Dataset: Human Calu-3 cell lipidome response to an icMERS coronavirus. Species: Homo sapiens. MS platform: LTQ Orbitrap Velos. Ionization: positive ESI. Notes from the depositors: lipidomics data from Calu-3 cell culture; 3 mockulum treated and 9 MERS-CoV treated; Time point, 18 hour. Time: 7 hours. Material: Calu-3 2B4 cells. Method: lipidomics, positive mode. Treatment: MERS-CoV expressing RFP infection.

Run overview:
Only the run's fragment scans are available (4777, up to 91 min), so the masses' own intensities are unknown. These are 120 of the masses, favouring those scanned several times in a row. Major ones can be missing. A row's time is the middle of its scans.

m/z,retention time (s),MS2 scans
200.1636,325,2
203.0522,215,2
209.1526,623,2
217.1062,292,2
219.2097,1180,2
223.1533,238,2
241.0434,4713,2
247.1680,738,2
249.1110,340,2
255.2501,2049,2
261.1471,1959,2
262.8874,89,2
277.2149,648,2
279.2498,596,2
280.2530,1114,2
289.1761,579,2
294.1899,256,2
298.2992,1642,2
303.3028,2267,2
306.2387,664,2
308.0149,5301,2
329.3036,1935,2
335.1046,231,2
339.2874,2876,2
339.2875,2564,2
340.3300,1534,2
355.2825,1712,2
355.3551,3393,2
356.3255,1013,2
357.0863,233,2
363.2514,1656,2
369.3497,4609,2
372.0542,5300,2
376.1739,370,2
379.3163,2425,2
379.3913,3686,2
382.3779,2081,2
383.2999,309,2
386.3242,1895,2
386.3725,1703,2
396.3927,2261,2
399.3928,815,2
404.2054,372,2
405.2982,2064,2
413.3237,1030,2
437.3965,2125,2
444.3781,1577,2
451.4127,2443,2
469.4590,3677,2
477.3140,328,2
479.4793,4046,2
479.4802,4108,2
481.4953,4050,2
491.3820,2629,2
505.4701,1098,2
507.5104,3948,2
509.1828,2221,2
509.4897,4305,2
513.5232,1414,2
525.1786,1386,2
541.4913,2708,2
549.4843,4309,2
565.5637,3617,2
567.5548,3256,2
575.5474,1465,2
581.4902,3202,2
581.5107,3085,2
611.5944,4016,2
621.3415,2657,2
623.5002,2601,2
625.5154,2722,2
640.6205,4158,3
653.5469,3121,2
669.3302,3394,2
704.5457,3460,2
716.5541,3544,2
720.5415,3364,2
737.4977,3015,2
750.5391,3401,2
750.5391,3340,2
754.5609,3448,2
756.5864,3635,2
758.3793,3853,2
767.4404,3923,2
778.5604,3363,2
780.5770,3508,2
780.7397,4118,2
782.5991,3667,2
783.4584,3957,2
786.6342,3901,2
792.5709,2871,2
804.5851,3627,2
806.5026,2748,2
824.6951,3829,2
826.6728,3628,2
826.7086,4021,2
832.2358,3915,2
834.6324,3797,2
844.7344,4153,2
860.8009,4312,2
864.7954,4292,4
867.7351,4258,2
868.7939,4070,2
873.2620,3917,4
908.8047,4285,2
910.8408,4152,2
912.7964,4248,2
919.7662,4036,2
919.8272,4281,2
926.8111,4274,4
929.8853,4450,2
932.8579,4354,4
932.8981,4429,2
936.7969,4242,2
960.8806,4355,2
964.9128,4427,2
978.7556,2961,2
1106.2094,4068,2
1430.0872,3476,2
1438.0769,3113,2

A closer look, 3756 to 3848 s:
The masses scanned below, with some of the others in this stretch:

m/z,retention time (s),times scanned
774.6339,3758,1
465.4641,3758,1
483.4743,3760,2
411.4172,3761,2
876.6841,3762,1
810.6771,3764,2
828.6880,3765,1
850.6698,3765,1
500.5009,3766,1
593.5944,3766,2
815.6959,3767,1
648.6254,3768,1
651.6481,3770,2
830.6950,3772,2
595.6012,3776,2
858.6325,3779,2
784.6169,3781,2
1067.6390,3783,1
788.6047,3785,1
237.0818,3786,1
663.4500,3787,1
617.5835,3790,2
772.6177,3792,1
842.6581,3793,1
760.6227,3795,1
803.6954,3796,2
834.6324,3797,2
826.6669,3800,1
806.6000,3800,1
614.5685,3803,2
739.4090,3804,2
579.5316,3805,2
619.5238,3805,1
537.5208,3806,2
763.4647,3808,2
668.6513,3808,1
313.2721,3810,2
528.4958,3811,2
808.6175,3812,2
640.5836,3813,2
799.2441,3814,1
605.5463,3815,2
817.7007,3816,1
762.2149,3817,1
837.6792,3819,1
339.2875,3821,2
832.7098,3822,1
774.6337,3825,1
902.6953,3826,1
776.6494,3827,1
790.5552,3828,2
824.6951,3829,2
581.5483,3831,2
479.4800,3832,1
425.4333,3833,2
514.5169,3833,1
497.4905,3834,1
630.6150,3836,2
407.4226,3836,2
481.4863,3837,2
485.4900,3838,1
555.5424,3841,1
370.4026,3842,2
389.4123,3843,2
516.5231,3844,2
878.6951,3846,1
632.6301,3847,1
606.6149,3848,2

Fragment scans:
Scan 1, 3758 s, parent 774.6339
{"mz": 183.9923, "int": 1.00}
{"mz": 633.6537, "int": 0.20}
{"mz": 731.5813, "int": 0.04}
Best ion formula, uncertain: C44H89NO7P+. A better scan would help confirm this. Estimated probability 0.73.

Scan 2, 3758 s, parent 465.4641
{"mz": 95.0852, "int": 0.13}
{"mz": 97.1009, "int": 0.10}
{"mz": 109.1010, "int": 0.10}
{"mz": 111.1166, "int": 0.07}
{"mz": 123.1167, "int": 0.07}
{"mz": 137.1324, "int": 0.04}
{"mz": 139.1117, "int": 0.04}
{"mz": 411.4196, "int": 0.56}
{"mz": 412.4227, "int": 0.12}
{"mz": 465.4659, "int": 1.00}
Best ion formula, uncertain: C31H61O2+. Another ion of the same compound would help confirm this. Estimated probability 0.65.

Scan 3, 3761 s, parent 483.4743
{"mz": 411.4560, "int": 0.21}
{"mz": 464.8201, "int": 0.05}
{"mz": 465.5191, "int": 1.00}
Best ion formula, uncertain: C31H63O3+. A better scan would help confirm this. Much of the strong signal is not assigned to this ion.

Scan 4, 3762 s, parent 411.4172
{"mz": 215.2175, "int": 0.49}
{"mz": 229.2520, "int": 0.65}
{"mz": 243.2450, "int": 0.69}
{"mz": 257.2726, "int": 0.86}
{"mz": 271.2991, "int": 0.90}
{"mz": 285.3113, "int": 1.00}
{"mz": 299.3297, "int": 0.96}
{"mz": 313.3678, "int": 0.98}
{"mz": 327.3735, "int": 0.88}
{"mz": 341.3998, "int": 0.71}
Best ion formula, uncertain: C27H55O2+. A better scan would help confirm this. Much of the strong signal is not assigned to this ion.

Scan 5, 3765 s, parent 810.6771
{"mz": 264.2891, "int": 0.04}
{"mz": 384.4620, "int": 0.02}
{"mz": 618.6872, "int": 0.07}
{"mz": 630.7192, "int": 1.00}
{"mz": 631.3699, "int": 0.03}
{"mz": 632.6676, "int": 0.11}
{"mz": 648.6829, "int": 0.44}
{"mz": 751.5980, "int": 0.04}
Ion formula C48H92NO8+; adduct and structure open. A better scan would help confirm this. Much of the strong signal is not assigned to this ion.

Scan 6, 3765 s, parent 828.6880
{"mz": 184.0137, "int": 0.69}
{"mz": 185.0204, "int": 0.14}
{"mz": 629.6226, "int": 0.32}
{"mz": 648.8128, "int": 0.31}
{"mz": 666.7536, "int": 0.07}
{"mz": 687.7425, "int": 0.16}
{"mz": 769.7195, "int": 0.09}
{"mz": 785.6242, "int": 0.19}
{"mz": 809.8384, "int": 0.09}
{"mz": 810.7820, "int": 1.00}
Best ion formula, uncertain: C48H94NO9+. A better scan would help confirm this. Much of the strong signal is not assigned to this ion.

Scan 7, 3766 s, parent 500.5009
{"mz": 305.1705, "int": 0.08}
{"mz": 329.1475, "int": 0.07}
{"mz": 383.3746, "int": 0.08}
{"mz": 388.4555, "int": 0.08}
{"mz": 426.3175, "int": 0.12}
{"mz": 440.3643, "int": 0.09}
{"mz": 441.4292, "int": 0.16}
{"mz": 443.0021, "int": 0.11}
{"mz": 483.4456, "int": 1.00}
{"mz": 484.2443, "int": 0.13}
Neutral losses: C3H9N to 441.4292. Best ion formula, uncertain: C31H66NO3+. A better scan would help confirm this.

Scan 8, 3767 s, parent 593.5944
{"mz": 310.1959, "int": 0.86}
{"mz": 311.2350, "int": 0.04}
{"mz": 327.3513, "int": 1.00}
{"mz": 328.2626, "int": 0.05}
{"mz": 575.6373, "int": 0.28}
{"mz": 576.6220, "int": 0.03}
Ion formula C38H77N2O2+; adduct and structure open. A better scan would help confirm this. Much of the strong signal is not assigned to this ion.

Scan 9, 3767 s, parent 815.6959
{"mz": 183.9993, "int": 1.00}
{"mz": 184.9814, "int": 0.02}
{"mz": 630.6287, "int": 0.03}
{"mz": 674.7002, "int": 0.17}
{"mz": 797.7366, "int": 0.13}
Best ion formula, uncertain: C47H96N2O6P+.

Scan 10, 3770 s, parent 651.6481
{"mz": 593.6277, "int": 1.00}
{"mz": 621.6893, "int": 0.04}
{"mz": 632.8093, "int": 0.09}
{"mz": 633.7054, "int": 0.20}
Reads as inorganic or metal-containing ion. A better scan would help confirm this. Estimated probability 0.78.

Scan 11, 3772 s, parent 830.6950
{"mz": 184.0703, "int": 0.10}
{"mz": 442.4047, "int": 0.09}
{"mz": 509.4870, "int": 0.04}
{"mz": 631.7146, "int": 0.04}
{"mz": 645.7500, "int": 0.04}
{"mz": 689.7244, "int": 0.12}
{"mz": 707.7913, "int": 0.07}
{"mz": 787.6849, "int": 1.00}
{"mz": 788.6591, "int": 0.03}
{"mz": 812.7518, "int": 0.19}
Ion formula C48H97NO7P+; adduct and structure open. A better scan would help confirm this.

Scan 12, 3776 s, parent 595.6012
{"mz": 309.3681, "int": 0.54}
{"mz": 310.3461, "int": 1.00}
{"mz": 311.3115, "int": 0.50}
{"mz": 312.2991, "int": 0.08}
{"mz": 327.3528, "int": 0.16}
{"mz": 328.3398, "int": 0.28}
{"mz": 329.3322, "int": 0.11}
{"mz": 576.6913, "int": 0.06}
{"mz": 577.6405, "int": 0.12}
Best ion formula, uncertain: C38H77N2O2+. What was isolated is the M+2 isotope of that ion.

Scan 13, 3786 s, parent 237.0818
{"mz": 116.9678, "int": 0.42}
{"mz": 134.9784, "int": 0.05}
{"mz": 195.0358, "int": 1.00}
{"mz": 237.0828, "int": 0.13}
Reads as inorganic or metal-containing ion. Estimated probability 0.93.

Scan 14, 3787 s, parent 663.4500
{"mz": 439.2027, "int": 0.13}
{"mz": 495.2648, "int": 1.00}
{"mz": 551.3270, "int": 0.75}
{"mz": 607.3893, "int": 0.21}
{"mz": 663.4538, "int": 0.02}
Neutral losses: C4H8 to 607.3893. [M+H]+ of C42H63O4P; probably Tris(2,4-di-tert-butylphenyl)phosphate, CC(C)(C)c1ccc(OP(=O)(Oc2ccc(C(C)(C)C)cc2C(C)(C)C)Oc2ccc(C(C)(C)C)cc2C(C)(C)C)c(C(C)(C)C)c1 or a near isomer. Estimated probability 0.75.
Ranked candidates for C42H63O4P [M+H]+: Tris(2,4-di-tert-butylphenyl)phosphate, CC(C)(C)c1ccc(OP(=O)(Oc2ccc(C(C)(C)C)cc2C(C)(C)C)Oc2ccc(C(C)(C)C)cc2C(C)(C)C)c(C(C)(C)C)c1 (0.40) | tris(3,5-ditert-butylphenyl) phosphate, CC(C)(C)c1cc(OP(=O)(Oc2cc(C(C)(C)C)cc(C(C)(C)C)c2)Oc2cc(C(C)(C)C)cc(C(C)(C)C)c2)cc(C(C)(C)C)c1 (0.04) | not listed (0.56)

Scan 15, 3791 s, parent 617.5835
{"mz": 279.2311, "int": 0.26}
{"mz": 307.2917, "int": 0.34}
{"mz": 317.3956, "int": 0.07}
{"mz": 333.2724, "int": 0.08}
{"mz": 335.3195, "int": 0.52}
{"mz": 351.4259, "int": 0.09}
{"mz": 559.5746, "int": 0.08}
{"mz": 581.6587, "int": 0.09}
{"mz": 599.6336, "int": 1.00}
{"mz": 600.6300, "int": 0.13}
Best ion formula, uncertain: C41H77O3+. A better scan would help confirm this.

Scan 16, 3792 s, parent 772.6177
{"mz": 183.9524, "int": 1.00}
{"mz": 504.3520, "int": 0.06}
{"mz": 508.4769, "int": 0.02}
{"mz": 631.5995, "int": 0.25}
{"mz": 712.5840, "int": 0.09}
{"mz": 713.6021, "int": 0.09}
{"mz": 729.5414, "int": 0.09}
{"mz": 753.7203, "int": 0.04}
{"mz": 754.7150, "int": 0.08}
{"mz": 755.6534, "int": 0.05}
Best ion formula, uncertain: C44H87NO7P+. Much of the strong signal is not assigned to this ion.

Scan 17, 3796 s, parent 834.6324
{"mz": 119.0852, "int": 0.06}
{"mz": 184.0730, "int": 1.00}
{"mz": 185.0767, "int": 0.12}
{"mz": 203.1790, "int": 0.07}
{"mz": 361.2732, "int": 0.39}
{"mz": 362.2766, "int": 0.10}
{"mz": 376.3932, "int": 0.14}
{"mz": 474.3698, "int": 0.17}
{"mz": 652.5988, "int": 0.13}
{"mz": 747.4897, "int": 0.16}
Best ion formula, uncertain: C49H89NO7P+. Estimated probability 0.59. Class: Glycerophospholipids.

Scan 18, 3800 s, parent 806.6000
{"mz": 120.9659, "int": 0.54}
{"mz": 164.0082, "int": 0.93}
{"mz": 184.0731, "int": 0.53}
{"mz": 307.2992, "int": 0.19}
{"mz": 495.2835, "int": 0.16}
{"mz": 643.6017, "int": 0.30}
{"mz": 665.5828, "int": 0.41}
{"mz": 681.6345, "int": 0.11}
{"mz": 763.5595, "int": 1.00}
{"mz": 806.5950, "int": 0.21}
Neutral losses: C2H8NO4P to 665.5828. Best ion formula, uncertain: C45H86NNaO7P+. Estimated probability 0.65.

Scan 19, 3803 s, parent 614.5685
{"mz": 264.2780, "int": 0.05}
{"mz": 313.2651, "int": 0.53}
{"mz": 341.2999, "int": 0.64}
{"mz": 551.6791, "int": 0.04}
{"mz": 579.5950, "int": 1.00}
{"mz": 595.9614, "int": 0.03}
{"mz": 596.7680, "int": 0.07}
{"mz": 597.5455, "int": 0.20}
Neutral losses: NH3 to 597.5455. Best ion formula, uncertain: C37H76NO5+. Much of the strong signal is not assigned to this ion.

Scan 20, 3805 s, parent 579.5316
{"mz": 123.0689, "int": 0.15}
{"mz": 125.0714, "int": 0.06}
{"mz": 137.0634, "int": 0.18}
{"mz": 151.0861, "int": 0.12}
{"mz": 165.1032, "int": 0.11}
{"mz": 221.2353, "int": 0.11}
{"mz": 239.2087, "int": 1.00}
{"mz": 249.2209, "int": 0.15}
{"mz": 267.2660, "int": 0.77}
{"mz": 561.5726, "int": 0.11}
Ion formula C37H71O4+; adduct and structure open. A better scan would help confirm this.

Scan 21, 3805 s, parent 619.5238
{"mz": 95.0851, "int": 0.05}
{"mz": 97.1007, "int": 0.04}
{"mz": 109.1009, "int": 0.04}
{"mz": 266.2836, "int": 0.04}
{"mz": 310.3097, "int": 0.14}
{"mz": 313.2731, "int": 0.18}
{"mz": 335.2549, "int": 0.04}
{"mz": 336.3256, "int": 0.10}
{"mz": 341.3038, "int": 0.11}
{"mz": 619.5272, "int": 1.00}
Likely formula C37H72O5 ([M+Na]+, ion C37H72NaO5+). Estimated probability 0.86.

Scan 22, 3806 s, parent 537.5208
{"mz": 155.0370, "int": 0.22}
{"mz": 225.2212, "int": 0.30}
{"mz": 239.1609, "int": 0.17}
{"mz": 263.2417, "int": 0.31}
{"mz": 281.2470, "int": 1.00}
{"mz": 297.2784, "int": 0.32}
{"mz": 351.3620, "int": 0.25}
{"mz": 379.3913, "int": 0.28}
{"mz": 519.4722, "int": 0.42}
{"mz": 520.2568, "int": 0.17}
Best ion formula, uncertain: C35H69O3+.

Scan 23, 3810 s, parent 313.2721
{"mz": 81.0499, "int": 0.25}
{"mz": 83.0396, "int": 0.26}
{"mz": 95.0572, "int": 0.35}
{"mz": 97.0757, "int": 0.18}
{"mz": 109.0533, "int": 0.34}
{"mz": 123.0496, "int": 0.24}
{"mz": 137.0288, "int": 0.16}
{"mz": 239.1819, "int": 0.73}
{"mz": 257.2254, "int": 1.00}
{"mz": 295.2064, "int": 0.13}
Best ion formula, uncertain: C19H37O3+. Much of the strong signal is not assigned to this ion.

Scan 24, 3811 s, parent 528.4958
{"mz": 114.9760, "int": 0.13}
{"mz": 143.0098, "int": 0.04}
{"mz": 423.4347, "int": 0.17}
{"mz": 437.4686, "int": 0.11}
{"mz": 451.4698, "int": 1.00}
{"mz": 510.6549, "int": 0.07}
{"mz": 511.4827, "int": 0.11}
Best ion formula, uncertain: C32H66NO4+. A better scan would help confirm this.

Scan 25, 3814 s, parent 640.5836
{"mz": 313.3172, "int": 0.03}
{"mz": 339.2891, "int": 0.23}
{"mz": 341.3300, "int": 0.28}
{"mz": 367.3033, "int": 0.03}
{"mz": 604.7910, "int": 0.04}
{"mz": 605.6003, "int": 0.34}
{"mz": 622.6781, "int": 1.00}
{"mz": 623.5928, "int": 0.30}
Best ion formula, uncertain: C39H78NO5+. Much of the strong signal is not assigned to this ion.

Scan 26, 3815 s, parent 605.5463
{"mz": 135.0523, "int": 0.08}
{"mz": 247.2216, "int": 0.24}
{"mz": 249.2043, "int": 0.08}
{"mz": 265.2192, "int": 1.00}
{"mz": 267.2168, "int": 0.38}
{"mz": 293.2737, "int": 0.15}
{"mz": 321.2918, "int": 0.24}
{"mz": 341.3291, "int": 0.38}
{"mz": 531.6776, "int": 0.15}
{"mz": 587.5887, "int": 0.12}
Ion formula C39H73O4+; adduct and structure open. A better scan would help confirm this.

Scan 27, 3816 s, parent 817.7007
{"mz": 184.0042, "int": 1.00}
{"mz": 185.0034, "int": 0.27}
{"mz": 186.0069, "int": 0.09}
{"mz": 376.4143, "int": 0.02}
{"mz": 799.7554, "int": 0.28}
Best ion formula, uncertain: C47H96N2O6P+. What was isolated is the M+2 isotope of that ion.

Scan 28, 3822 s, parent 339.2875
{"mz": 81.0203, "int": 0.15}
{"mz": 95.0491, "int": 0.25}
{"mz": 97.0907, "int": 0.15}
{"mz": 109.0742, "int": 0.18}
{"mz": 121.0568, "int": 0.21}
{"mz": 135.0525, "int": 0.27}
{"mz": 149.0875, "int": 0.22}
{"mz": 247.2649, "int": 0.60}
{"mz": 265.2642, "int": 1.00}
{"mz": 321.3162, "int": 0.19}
Ion formula C21H39O3+; adduct and structure open. A better scan would help confirm this. Much of the strong signal is not assigned to this ion.

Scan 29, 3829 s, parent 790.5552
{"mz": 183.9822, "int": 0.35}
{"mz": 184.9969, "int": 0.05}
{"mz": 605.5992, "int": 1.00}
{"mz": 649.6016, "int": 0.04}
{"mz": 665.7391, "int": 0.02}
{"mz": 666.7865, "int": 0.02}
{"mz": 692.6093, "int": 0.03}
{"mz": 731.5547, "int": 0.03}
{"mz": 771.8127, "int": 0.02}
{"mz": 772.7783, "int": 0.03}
Likely formula C42H80NO10P ([M+H]+, ion C42H81NO10P+). A better scan would help confirm this. Estimated probability 0.87.

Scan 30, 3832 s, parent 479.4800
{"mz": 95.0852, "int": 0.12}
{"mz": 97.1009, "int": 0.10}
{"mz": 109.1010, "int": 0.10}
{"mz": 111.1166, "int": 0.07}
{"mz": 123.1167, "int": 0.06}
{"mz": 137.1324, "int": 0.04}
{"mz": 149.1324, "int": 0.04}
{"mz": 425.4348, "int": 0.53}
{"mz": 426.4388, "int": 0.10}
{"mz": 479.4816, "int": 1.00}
Best ion formula, uncertain: C32H63O2+. Estimated probability 0.58.

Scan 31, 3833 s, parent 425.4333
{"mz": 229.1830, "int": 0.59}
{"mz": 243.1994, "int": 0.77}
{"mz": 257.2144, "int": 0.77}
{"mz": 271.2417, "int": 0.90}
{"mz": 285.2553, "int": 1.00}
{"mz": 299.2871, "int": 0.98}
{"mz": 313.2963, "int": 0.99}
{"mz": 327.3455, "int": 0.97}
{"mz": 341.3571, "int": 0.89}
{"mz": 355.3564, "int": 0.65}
Best ion formula, uncertain: C28H57O2+. Much of the strong signal is not assigned to this ion.

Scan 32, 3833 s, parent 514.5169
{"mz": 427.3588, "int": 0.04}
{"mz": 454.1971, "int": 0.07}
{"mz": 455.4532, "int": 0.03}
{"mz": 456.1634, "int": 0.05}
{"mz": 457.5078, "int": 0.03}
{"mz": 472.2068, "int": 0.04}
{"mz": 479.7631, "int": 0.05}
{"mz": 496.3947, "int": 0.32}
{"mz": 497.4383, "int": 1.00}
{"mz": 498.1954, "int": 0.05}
Best ion formula, uncertain: C32H68NO3+. A better scan would help confirm this. Much of the strong signal is not assigned to this ion.

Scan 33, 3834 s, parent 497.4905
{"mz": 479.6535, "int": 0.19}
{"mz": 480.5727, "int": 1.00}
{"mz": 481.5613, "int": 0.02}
Best ion formula, uncertain: C32H65O3+. A better scan would help confirm this. Much of the strong signal is not assigned to this ion.

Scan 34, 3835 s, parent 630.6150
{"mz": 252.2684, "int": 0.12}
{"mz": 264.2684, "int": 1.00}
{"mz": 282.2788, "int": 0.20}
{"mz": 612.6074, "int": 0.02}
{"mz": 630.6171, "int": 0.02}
A weak lead: Cer 42:2;O2, C42H81NO3, [M+H-H2O]+. Estimated probability 0.67.

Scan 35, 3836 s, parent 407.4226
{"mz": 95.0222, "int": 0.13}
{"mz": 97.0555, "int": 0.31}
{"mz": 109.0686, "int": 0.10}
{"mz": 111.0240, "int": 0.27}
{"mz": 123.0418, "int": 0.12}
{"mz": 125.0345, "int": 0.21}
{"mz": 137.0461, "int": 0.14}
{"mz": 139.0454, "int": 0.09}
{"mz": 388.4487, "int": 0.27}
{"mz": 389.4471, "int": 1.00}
Ion formula C28H55O+; adduct and structure open. A better scan would help confirm this. Much of the strong signal is not assigned to this ion.

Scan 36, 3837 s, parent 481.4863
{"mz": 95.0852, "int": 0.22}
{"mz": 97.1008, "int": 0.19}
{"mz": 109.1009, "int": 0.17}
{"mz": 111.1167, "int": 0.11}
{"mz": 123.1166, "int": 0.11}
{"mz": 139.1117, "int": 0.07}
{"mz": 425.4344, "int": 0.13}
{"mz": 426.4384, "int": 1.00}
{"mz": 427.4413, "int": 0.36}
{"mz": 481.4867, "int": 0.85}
Small ions: 123.1166 C9H15+, 111.1167 C8H15+, 109.1009 C8H13+, 97.1008 C7H13+, 95.0852 C7H11+. No formula scored well. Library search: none.

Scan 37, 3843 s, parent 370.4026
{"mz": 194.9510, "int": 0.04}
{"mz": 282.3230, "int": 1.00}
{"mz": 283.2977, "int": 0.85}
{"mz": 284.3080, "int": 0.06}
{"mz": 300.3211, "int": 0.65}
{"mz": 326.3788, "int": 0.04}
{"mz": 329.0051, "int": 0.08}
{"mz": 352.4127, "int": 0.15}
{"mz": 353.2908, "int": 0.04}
Ion formula C24H52NO+; adduct and structure open. A better scan would help confirm this. Much of the strong signal is not assigned to this ion.

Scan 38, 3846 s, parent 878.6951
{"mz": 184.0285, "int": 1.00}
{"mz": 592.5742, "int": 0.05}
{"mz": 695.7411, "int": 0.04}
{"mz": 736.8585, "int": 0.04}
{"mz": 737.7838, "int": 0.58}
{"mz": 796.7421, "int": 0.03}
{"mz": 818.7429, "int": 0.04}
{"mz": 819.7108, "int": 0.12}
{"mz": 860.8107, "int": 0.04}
Best ion formula, uncertain: C52H97NO7P+. Another ion of the same compound would help confirm this. Estimated probability 0.55.

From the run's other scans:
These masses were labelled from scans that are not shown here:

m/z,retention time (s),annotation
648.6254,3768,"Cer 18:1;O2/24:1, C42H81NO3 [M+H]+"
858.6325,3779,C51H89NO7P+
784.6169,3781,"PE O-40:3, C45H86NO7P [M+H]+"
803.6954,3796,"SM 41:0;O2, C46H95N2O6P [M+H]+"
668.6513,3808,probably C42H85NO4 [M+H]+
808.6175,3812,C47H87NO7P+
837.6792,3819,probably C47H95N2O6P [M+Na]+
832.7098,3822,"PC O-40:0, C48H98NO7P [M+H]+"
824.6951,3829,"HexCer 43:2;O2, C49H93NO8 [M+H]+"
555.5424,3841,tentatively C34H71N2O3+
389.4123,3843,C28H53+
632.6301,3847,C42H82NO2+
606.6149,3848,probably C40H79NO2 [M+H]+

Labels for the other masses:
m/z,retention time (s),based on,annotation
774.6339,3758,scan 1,tentatively C44H89NO7P+
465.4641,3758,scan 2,tentatively C31H61O2+
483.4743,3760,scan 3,tentatively C31H63O3+ (the spectrum may be mixed)
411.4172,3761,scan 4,tentatively C27H55O2+ (the spectrum may be mixed)
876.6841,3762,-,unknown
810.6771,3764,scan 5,probably C48H92NO8+ (the spectrum may be mixed)
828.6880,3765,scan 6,tentatively C48H94NO9+ (the spectrum may be mixed)
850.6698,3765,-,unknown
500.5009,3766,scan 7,tentatively C31H66NO3+
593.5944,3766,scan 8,probably C38H77N2O2+ (the spectrum may be mixed)
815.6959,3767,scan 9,tentatively C47H96N2O6P+
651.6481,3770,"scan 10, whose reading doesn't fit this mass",unknown
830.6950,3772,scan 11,probably C48H97NO7P+
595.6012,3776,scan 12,perhaps an isotope peak of C38H77N2O2+
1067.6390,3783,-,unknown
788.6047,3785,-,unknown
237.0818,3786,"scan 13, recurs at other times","probably an inorganic or metal-containing ion (perhaps background, or a peak's tail)"
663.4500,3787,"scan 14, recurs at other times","likely Tris(2,4-di-tert-butylphenyl)phosphate or an isomer, C42H63O4P [M+H]+, usually a lab contaminant (perhaps background, or a peak's tail)"
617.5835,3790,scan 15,tentatively C41H77O3+
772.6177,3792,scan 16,tentatively C44H87NO7P+ (the spectrum may be mixed)
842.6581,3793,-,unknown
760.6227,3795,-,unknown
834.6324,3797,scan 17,tentatively C49H89NO7P+
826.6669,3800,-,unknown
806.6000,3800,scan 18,tentatively C45H86NNaO7P+
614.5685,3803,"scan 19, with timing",probably [M+NH4]+ of the molecule that gives 619.5238 (C37H72O5)
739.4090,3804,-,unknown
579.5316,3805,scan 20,probably C37H71O4+
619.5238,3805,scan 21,probably C37H72O5 [M+Na]+
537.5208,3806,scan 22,tentatively C35H69O3+
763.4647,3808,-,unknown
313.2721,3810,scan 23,tentatively C19H37O3+ (the spectrum may be mixed)
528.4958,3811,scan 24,tentatively C32H66NO4+
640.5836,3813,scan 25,tentatively C39H78NO5+ (the spectrum may be mixed)
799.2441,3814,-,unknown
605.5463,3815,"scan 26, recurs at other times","probably C39H73O4+ (perhaps background, or a peak's tail)"
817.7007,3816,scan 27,perhaps an isotope peak of C47H96N2O6P+
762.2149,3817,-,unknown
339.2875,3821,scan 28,probably C21H39O3+ (the spectrum may be mixed)
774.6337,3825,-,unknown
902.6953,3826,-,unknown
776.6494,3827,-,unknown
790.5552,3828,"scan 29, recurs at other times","probably C42H80NO10P [M+H]+ (perhaps background, or a peak's tail)"
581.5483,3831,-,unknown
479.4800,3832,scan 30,tentatively C32H63O2+
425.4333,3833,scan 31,tentatively C28H57O2+ (the spectrum may be mixed)
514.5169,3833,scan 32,tentatively C32H68NO3+ (the spectrum may be mixed)
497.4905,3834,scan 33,tentatively C32H65O3+ (the spectrum may be mixed)
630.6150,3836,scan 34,"tentatively Cer 42:2;O2, C42H81NO3 [M+H-H2O]+"
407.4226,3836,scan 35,probably C28H55O+ (the spectrum may be mixed)
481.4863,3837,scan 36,unknown
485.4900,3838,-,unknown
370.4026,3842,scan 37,probably C24H52NO+ (the spectrum may be mixed)
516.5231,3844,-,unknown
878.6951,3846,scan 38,tentatively C52H97NO7P+

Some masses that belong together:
- At 3805 s, 2 masses probably come from one molecule, C37H72O5: 619.5238 [M+Na]+ and 614.5685 [M+NH4]+.